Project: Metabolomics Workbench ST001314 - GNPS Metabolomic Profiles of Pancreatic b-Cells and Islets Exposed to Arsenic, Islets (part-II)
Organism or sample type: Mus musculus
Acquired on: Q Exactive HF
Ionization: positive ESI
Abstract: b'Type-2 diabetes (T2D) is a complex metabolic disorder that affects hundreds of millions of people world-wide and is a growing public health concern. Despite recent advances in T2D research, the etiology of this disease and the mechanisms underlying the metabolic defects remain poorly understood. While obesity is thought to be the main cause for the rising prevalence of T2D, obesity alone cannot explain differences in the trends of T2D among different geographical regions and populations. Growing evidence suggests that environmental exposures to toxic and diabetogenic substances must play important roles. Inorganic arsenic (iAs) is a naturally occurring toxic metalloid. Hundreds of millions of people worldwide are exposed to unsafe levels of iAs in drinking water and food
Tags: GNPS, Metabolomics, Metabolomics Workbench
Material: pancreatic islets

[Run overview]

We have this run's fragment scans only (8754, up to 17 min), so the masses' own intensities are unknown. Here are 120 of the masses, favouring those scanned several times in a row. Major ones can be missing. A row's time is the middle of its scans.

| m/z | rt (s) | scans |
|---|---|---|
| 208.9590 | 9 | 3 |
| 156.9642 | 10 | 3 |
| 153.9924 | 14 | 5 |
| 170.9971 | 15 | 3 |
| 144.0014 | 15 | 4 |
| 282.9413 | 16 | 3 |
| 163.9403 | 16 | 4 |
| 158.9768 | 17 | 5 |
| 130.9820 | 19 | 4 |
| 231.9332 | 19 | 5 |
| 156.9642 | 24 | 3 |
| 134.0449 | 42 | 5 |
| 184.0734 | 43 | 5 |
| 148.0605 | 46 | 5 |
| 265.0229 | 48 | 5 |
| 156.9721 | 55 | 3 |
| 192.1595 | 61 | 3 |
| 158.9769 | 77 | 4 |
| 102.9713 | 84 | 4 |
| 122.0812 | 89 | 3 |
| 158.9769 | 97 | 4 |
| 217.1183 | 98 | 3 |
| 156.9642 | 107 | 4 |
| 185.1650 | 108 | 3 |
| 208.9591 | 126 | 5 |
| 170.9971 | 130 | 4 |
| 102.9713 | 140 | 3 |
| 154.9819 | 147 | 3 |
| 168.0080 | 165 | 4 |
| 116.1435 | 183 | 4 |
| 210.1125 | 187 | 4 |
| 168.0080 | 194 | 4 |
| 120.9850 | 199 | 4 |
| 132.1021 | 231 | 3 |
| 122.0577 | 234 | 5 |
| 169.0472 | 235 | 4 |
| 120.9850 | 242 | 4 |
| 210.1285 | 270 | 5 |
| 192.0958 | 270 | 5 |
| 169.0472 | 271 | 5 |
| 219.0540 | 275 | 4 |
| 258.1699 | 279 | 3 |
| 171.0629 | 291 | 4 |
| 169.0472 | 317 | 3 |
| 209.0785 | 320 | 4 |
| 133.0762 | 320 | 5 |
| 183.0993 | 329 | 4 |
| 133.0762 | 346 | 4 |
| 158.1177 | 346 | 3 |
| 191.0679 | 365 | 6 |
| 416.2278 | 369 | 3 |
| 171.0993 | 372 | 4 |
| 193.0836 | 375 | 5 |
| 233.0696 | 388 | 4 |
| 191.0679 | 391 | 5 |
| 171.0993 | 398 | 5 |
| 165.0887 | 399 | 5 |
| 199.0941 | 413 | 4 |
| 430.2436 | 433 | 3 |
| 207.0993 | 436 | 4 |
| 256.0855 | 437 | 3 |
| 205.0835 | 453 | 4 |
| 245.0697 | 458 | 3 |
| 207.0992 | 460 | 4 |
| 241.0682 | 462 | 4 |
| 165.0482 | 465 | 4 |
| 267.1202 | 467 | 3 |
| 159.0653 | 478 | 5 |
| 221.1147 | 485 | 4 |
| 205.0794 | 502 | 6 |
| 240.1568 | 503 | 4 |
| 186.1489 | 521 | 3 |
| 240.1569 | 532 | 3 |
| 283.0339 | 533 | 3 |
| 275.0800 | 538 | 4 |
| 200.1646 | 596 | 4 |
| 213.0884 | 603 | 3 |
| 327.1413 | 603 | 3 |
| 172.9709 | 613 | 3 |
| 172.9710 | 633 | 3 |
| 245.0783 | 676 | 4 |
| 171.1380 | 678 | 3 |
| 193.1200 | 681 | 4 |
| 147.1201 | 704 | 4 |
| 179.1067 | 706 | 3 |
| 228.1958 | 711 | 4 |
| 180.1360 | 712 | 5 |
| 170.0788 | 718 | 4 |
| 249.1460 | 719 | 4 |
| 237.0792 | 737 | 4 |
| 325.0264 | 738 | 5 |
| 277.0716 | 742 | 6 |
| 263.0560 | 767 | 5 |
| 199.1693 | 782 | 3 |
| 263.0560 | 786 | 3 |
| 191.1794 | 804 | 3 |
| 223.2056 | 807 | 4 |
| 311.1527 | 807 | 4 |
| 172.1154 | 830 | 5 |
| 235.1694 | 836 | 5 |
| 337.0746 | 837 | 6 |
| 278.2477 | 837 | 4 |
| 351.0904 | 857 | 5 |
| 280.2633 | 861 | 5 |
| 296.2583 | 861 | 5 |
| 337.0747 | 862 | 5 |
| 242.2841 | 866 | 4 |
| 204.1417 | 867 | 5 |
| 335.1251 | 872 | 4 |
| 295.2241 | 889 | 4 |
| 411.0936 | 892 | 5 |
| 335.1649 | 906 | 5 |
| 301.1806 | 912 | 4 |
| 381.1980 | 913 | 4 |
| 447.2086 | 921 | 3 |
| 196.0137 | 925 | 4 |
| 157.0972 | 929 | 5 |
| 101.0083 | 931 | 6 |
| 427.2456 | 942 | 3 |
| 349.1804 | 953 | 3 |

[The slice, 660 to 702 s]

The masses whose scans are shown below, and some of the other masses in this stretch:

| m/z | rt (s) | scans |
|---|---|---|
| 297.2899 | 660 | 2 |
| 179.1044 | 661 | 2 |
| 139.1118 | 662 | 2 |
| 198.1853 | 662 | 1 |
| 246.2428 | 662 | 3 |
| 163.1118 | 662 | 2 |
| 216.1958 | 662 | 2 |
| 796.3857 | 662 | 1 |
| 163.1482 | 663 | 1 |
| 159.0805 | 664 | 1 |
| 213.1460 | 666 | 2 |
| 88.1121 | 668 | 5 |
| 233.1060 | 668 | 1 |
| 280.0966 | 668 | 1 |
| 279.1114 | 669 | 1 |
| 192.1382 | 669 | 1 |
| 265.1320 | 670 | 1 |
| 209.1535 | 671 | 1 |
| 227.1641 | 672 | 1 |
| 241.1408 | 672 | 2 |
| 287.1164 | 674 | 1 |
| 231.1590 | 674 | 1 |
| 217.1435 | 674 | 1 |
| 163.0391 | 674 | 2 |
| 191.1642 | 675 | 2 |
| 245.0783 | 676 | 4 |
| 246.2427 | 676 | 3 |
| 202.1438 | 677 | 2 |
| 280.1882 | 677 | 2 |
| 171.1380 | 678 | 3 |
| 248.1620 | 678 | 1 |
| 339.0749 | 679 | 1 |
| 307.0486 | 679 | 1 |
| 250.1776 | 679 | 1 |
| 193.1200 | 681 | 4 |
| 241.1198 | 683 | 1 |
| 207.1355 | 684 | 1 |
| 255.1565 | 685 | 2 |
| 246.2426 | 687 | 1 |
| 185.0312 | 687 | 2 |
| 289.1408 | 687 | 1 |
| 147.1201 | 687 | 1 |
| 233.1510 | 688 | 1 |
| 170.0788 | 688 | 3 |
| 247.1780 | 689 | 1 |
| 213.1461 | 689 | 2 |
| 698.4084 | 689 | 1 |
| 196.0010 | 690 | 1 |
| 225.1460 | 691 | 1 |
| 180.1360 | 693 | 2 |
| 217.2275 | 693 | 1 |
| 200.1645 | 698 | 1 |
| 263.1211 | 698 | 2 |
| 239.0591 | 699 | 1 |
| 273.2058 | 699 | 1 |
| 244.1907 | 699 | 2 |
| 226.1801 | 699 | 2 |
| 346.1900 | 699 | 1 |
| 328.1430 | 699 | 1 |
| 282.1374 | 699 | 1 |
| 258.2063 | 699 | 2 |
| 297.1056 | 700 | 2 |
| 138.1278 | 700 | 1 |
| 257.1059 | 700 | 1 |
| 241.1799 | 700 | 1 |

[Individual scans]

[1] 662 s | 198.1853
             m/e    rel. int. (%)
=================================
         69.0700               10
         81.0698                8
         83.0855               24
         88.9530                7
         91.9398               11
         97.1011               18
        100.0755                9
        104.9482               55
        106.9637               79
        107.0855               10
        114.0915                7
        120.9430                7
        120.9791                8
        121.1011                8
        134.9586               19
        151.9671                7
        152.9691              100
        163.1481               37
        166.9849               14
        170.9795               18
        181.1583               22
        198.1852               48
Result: Tentative composition C12H24NO+. Much of the strong signal is not assigned to this ion.

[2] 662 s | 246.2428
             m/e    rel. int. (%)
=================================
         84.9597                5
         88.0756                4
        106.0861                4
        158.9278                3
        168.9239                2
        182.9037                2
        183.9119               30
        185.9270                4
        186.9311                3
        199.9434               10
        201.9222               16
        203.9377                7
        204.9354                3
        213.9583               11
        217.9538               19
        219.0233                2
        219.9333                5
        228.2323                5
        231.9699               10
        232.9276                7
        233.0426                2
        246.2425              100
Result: Tentative composition C14H32NO2+.

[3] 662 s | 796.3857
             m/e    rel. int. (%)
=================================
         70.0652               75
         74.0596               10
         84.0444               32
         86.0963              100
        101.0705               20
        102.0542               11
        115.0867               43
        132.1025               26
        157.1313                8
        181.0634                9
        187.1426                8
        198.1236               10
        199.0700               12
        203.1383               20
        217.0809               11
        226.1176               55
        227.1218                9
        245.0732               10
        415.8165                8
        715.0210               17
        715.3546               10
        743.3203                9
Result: No formula scored well. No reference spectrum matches.

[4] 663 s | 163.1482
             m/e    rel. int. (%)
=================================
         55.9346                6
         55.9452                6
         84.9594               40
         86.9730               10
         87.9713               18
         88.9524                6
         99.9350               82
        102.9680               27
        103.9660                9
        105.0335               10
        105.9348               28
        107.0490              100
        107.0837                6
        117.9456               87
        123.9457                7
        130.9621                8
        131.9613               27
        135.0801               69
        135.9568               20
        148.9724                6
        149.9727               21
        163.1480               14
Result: The ion is C12H19+. May be an in-source fragment. Much of the strong signal is not assigned to this ion.

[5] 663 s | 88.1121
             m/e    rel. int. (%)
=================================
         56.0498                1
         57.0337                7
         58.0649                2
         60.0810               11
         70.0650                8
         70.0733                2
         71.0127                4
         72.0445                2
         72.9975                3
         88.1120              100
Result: Likely formula C5H13N ([M+H]+, ion C5H14N+).

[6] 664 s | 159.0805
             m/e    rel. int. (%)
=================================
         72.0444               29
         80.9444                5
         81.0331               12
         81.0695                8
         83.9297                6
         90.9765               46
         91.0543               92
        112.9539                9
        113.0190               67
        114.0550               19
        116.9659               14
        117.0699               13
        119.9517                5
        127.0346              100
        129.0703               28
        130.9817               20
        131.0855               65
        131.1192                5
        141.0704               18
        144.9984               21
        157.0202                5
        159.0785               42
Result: Likely formula C11H10O ([M+H]+, ion C11H11O+).

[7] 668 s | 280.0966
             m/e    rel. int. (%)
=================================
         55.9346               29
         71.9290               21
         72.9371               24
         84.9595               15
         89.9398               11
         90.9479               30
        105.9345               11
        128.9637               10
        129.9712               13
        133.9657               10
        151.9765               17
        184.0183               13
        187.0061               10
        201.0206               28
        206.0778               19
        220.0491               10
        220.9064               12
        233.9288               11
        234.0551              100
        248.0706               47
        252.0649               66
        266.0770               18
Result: Neutral losses: C2H4 to 252.0649, CH4O to 248.0706, C2H6O to 234.0551. Tentative formulas, best first: C17H14NO3+ 0.48. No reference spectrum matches.

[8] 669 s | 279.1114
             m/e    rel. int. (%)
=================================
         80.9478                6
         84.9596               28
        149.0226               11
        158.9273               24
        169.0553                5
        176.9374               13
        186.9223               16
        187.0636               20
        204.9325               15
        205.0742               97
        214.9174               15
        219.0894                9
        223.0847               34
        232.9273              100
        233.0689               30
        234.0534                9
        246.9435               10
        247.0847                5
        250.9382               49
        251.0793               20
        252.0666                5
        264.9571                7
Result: Neutral losses: C2H4 to 251.0793, C2H6O to 233.0689. No formula scored well. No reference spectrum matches.

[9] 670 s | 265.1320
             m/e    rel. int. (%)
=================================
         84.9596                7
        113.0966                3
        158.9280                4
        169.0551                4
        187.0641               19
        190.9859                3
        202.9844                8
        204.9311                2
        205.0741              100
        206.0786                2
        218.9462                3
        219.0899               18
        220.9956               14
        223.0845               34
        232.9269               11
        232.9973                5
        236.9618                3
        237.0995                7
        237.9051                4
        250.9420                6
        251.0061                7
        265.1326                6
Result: Neutral losses: C3H6 to 223.0845, C2H6O to 219.0899. No formula scored well. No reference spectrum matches.

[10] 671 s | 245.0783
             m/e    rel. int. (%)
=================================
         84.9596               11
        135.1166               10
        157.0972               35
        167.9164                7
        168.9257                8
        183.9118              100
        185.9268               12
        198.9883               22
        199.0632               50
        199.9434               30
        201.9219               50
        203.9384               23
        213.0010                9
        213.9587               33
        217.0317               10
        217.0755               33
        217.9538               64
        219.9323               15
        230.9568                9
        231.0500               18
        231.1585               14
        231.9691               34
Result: The ion is C12H14NaO4+. This ion alone may not settle the call. Much of the strong signal is not assigned to this ion.

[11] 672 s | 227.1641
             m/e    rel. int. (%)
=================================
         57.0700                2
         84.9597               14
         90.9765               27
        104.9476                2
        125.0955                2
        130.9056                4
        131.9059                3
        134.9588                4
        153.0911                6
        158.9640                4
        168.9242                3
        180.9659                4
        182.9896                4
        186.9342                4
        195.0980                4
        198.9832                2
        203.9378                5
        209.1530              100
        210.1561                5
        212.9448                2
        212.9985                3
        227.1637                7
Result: Likely formula C13H22O3 ([M+H]+, ion C13H23O3+).
Peak assignments:
227.1637 precursor
209.1530 C13H21O2+ loss of H2O
153.0911 C9H13O2+ loss of C4H10O

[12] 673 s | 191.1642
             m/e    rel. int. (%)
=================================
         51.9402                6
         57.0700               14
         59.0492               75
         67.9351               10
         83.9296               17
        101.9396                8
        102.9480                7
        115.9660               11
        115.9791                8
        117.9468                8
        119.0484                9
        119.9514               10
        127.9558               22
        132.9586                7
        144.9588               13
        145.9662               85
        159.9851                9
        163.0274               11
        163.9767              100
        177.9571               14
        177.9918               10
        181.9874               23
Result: Tentative composition C10H23O3+. This spectrum alone may not be enough to confirm it. Much of the strong signal is not assigned to this ion.

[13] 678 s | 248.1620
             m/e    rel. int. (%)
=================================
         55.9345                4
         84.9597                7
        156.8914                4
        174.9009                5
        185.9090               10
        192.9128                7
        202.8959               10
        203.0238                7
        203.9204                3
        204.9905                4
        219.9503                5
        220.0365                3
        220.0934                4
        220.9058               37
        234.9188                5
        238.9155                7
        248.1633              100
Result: The ion is C13H23NNaO2+. This ion alone may not settle the call.

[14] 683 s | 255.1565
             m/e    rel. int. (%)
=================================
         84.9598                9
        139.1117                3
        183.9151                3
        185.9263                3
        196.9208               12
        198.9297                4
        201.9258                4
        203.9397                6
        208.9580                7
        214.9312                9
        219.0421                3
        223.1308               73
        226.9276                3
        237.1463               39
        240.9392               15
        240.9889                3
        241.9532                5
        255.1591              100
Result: Neutral losses: H2O to 237.1463, CH4O to 223.1308. Tentative formulas, best first: C12H24NaO4+ 0.37. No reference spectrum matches.

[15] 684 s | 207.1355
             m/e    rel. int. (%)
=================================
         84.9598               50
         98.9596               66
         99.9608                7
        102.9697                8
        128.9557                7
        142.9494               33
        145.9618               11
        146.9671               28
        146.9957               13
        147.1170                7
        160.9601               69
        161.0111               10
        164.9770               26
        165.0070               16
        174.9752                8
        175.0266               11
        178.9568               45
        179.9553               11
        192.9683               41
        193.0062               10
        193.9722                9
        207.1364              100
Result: No formula scored well. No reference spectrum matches.

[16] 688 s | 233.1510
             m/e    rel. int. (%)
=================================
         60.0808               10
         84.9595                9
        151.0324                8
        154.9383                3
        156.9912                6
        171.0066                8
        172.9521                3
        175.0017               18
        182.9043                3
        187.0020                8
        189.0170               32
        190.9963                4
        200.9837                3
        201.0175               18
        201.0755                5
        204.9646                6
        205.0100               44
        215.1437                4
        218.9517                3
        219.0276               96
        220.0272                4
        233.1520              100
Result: Tentative composition C13H22NaO2+. This ion alone may not settle the call. Much of the strong signal is not assigned to this ion.

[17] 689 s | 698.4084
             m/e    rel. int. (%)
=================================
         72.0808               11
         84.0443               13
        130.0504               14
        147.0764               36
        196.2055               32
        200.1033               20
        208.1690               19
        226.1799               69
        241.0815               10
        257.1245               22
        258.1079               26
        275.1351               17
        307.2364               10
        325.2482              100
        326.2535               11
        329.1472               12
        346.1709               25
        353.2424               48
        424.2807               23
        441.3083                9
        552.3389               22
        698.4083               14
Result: No formula scored well. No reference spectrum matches.

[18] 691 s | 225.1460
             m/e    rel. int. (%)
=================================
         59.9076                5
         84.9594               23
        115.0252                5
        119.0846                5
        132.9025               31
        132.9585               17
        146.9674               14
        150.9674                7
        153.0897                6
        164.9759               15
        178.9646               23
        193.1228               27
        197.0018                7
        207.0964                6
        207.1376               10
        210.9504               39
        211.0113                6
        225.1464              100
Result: Tentative composition C11H22NaO3+. Much of the strong signal is not assigned to this ion.

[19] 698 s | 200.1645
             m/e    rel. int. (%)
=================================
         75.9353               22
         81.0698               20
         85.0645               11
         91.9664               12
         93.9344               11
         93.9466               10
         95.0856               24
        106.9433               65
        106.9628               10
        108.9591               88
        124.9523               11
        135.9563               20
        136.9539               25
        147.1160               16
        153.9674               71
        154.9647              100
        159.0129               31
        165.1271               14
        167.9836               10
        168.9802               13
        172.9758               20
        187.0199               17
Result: Tentative composition C11H22NO2+. Much of the strong signal is not assigned to this ion.

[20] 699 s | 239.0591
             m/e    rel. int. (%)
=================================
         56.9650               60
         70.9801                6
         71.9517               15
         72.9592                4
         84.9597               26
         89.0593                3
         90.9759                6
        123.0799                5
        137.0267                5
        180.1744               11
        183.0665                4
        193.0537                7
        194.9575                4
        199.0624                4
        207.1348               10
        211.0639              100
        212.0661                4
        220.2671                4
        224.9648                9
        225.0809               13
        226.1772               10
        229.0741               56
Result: Probably not a sample metabolite as such: calcium adduct ion, CaC10H15O4+.

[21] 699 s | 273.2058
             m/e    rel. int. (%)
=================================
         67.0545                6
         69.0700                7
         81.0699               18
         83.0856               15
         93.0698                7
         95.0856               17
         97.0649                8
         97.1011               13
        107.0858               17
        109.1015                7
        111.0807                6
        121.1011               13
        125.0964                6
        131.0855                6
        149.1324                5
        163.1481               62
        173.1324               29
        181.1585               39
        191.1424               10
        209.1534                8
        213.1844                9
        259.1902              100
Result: Likely formula C15H28O4 ([M+H]+, ion C15H29O4+). Likely class: Fatty Acyls.
Structure candidates for C15H28O4 [M+H]+, most likely first:
Dimethyl brassylate, COC(=O)CCCCCCCCCCCC(=O)OC (0.15)
not listed (0.85)
Peak assignments:
259.1902 C14H27O4+ loss of CH2
213.1844 C13H25O2+ loss of C2H4O2
209.1534 C13H21O2+
191.1424 C13H19O+
181.1585 C12H21O+ loss of C3H8O3
173.1324 C13H17+
163.1481 C12H19+
149.1324 C11H17+
131.0855 C10H11+
125.0964 C8H13O+
121.1011 C9H13+
111.0807 C7H11O+
109.1015 C8H13+
107.0858 C8H11+
97.1011 C7H13+
97.0649 C6H9O+
95.0856 C7H11+
93.0698 C7H9+
83.0856 C6H11+
81.0699 C6H9+
69.0700 C5H9+
67.0545 C5H7+

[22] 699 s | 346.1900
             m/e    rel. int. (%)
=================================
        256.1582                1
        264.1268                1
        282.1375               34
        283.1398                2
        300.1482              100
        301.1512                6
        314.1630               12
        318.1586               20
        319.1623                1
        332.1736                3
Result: Neutral losses: C2H4 to 318.1586, CH4O to 314.1630, C2H6O to 300.1482. No formula scored well. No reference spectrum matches.

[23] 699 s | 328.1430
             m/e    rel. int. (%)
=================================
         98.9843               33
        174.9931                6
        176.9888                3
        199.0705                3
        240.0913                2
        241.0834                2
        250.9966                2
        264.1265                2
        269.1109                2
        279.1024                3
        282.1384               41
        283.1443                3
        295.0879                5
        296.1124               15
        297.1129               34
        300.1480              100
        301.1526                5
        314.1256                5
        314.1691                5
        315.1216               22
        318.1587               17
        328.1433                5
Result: Neutral losses: CO to 300.1480, CH2O2 to 282.1384. No formula scored well. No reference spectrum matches.

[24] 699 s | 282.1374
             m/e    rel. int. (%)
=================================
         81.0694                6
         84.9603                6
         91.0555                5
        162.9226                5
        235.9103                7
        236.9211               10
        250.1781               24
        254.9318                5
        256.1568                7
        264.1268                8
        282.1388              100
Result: Neutral losses: H2O to 264.1268. No formula scored well. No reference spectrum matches.

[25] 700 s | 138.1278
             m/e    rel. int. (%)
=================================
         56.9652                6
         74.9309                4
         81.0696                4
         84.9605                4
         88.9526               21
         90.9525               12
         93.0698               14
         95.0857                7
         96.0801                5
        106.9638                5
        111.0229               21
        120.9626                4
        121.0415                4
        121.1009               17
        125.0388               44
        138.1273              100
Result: Tentative composition C9H16N+.

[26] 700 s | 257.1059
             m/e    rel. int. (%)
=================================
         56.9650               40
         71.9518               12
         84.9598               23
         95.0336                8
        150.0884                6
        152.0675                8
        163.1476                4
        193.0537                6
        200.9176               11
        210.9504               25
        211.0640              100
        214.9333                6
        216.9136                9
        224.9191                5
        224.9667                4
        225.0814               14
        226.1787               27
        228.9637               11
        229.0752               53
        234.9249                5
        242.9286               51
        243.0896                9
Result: Neutral losses: C2H4 to 229.0752, C2H6O to 211.0640. No formula scored well. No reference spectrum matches.

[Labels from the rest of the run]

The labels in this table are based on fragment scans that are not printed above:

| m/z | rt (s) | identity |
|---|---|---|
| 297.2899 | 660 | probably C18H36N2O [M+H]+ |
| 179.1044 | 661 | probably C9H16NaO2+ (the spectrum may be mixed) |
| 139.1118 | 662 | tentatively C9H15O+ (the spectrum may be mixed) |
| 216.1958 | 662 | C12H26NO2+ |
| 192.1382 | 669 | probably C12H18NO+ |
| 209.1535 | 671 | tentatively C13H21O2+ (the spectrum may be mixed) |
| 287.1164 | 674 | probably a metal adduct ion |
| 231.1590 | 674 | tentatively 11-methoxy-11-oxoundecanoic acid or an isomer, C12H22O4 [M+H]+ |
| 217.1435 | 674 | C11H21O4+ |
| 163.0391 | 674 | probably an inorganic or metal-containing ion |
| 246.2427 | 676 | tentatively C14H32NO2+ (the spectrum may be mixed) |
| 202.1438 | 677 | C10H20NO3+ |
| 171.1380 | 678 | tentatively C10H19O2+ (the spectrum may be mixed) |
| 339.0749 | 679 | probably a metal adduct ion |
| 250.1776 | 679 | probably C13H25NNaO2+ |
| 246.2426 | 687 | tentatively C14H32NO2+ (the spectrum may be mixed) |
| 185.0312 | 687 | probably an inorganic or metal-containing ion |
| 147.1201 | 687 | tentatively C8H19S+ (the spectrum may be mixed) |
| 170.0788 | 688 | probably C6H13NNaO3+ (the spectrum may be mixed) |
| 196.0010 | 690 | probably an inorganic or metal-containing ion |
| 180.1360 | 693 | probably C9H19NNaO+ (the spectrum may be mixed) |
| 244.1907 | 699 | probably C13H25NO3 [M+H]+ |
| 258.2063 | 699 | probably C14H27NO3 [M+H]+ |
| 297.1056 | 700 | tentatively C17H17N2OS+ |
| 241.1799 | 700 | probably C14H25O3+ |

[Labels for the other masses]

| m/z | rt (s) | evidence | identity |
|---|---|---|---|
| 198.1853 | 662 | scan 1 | tentatively C12H24NO+ (the spectrum may be mixed) |
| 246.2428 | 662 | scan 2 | tentatively C14H32NO2+ |
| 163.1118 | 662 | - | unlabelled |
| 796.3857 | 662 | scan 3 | unlabelled |
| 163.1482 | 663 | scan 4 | probably C12H19+ (the spectrum may be mixed) |
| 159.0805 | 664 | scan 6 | probably C11H10O [M+H]+ |
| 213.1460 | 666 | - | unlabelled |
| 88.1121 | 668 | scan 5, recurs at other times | probably C5H13N [M+H]+ (perhaps background, or a peak's tail) |
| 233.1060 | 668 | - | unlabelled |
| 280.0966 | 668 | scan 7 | unlabelled |
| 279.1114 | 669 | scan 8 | unlabelled |
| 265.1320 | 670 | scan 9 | unlabelled |
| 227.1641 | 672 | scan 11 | probably C13H22O3 [M+H]+ |
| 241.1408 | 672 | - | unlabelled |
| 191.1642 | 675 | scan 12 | tentatively C10H23O3+ (the spectrum may be mixed) |
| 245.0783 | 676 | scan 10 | probably C12H14NaO4+ (the spectrum may be mixed) |
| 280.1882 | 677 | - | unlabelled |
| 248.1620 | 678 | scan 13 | probably C13H23NNaO2+ |
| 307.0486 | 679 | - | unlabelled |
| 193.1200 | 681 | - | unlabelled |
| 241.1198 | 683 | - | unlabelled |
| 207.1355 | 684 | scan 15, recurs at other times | unlabelled (perhaps background, or a peak's tail) |
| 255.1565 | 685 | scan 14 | unlabelled |
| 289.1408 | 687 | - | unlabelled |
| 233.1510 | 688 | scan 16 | tentatively C13H22NaO2+ (the spectrum may be mixed) |
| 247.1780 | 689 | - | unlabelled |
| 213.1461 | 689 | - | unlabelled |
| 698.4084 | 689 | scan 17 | unlabelled |
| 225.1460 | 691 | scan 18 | tentatively C11H22NaO3+ (the spectrum may be mixed) |
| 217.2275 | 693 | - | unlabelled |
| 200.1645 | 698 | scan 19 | tentatively C11H22NO2+ (the spectrum may be mixed) |
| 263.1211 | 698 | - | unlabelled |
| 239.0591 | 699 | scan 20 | probably a calcium adduct ion |
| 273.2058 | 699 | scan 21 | probably C15H28O4 [M+H]+ |
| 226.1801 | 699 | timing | probably [M+H-H2O]+ of the molecule that gives 244.1907 (C13H25NO3) |
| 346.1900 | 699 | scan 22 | unlabelled |
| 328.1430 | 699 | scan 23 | unlabelled |
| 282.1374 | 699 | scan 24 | unlabelled |
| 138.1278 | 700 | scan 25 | tentatively C9H16N+ |
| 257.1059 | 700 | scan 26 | unlabelled |

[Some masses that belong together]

- At 699 s, 2 masses probably come from one molecule, C13H25NO3: 244.1907 [M+H]+ and 226.1801 [M+H-H2O]+.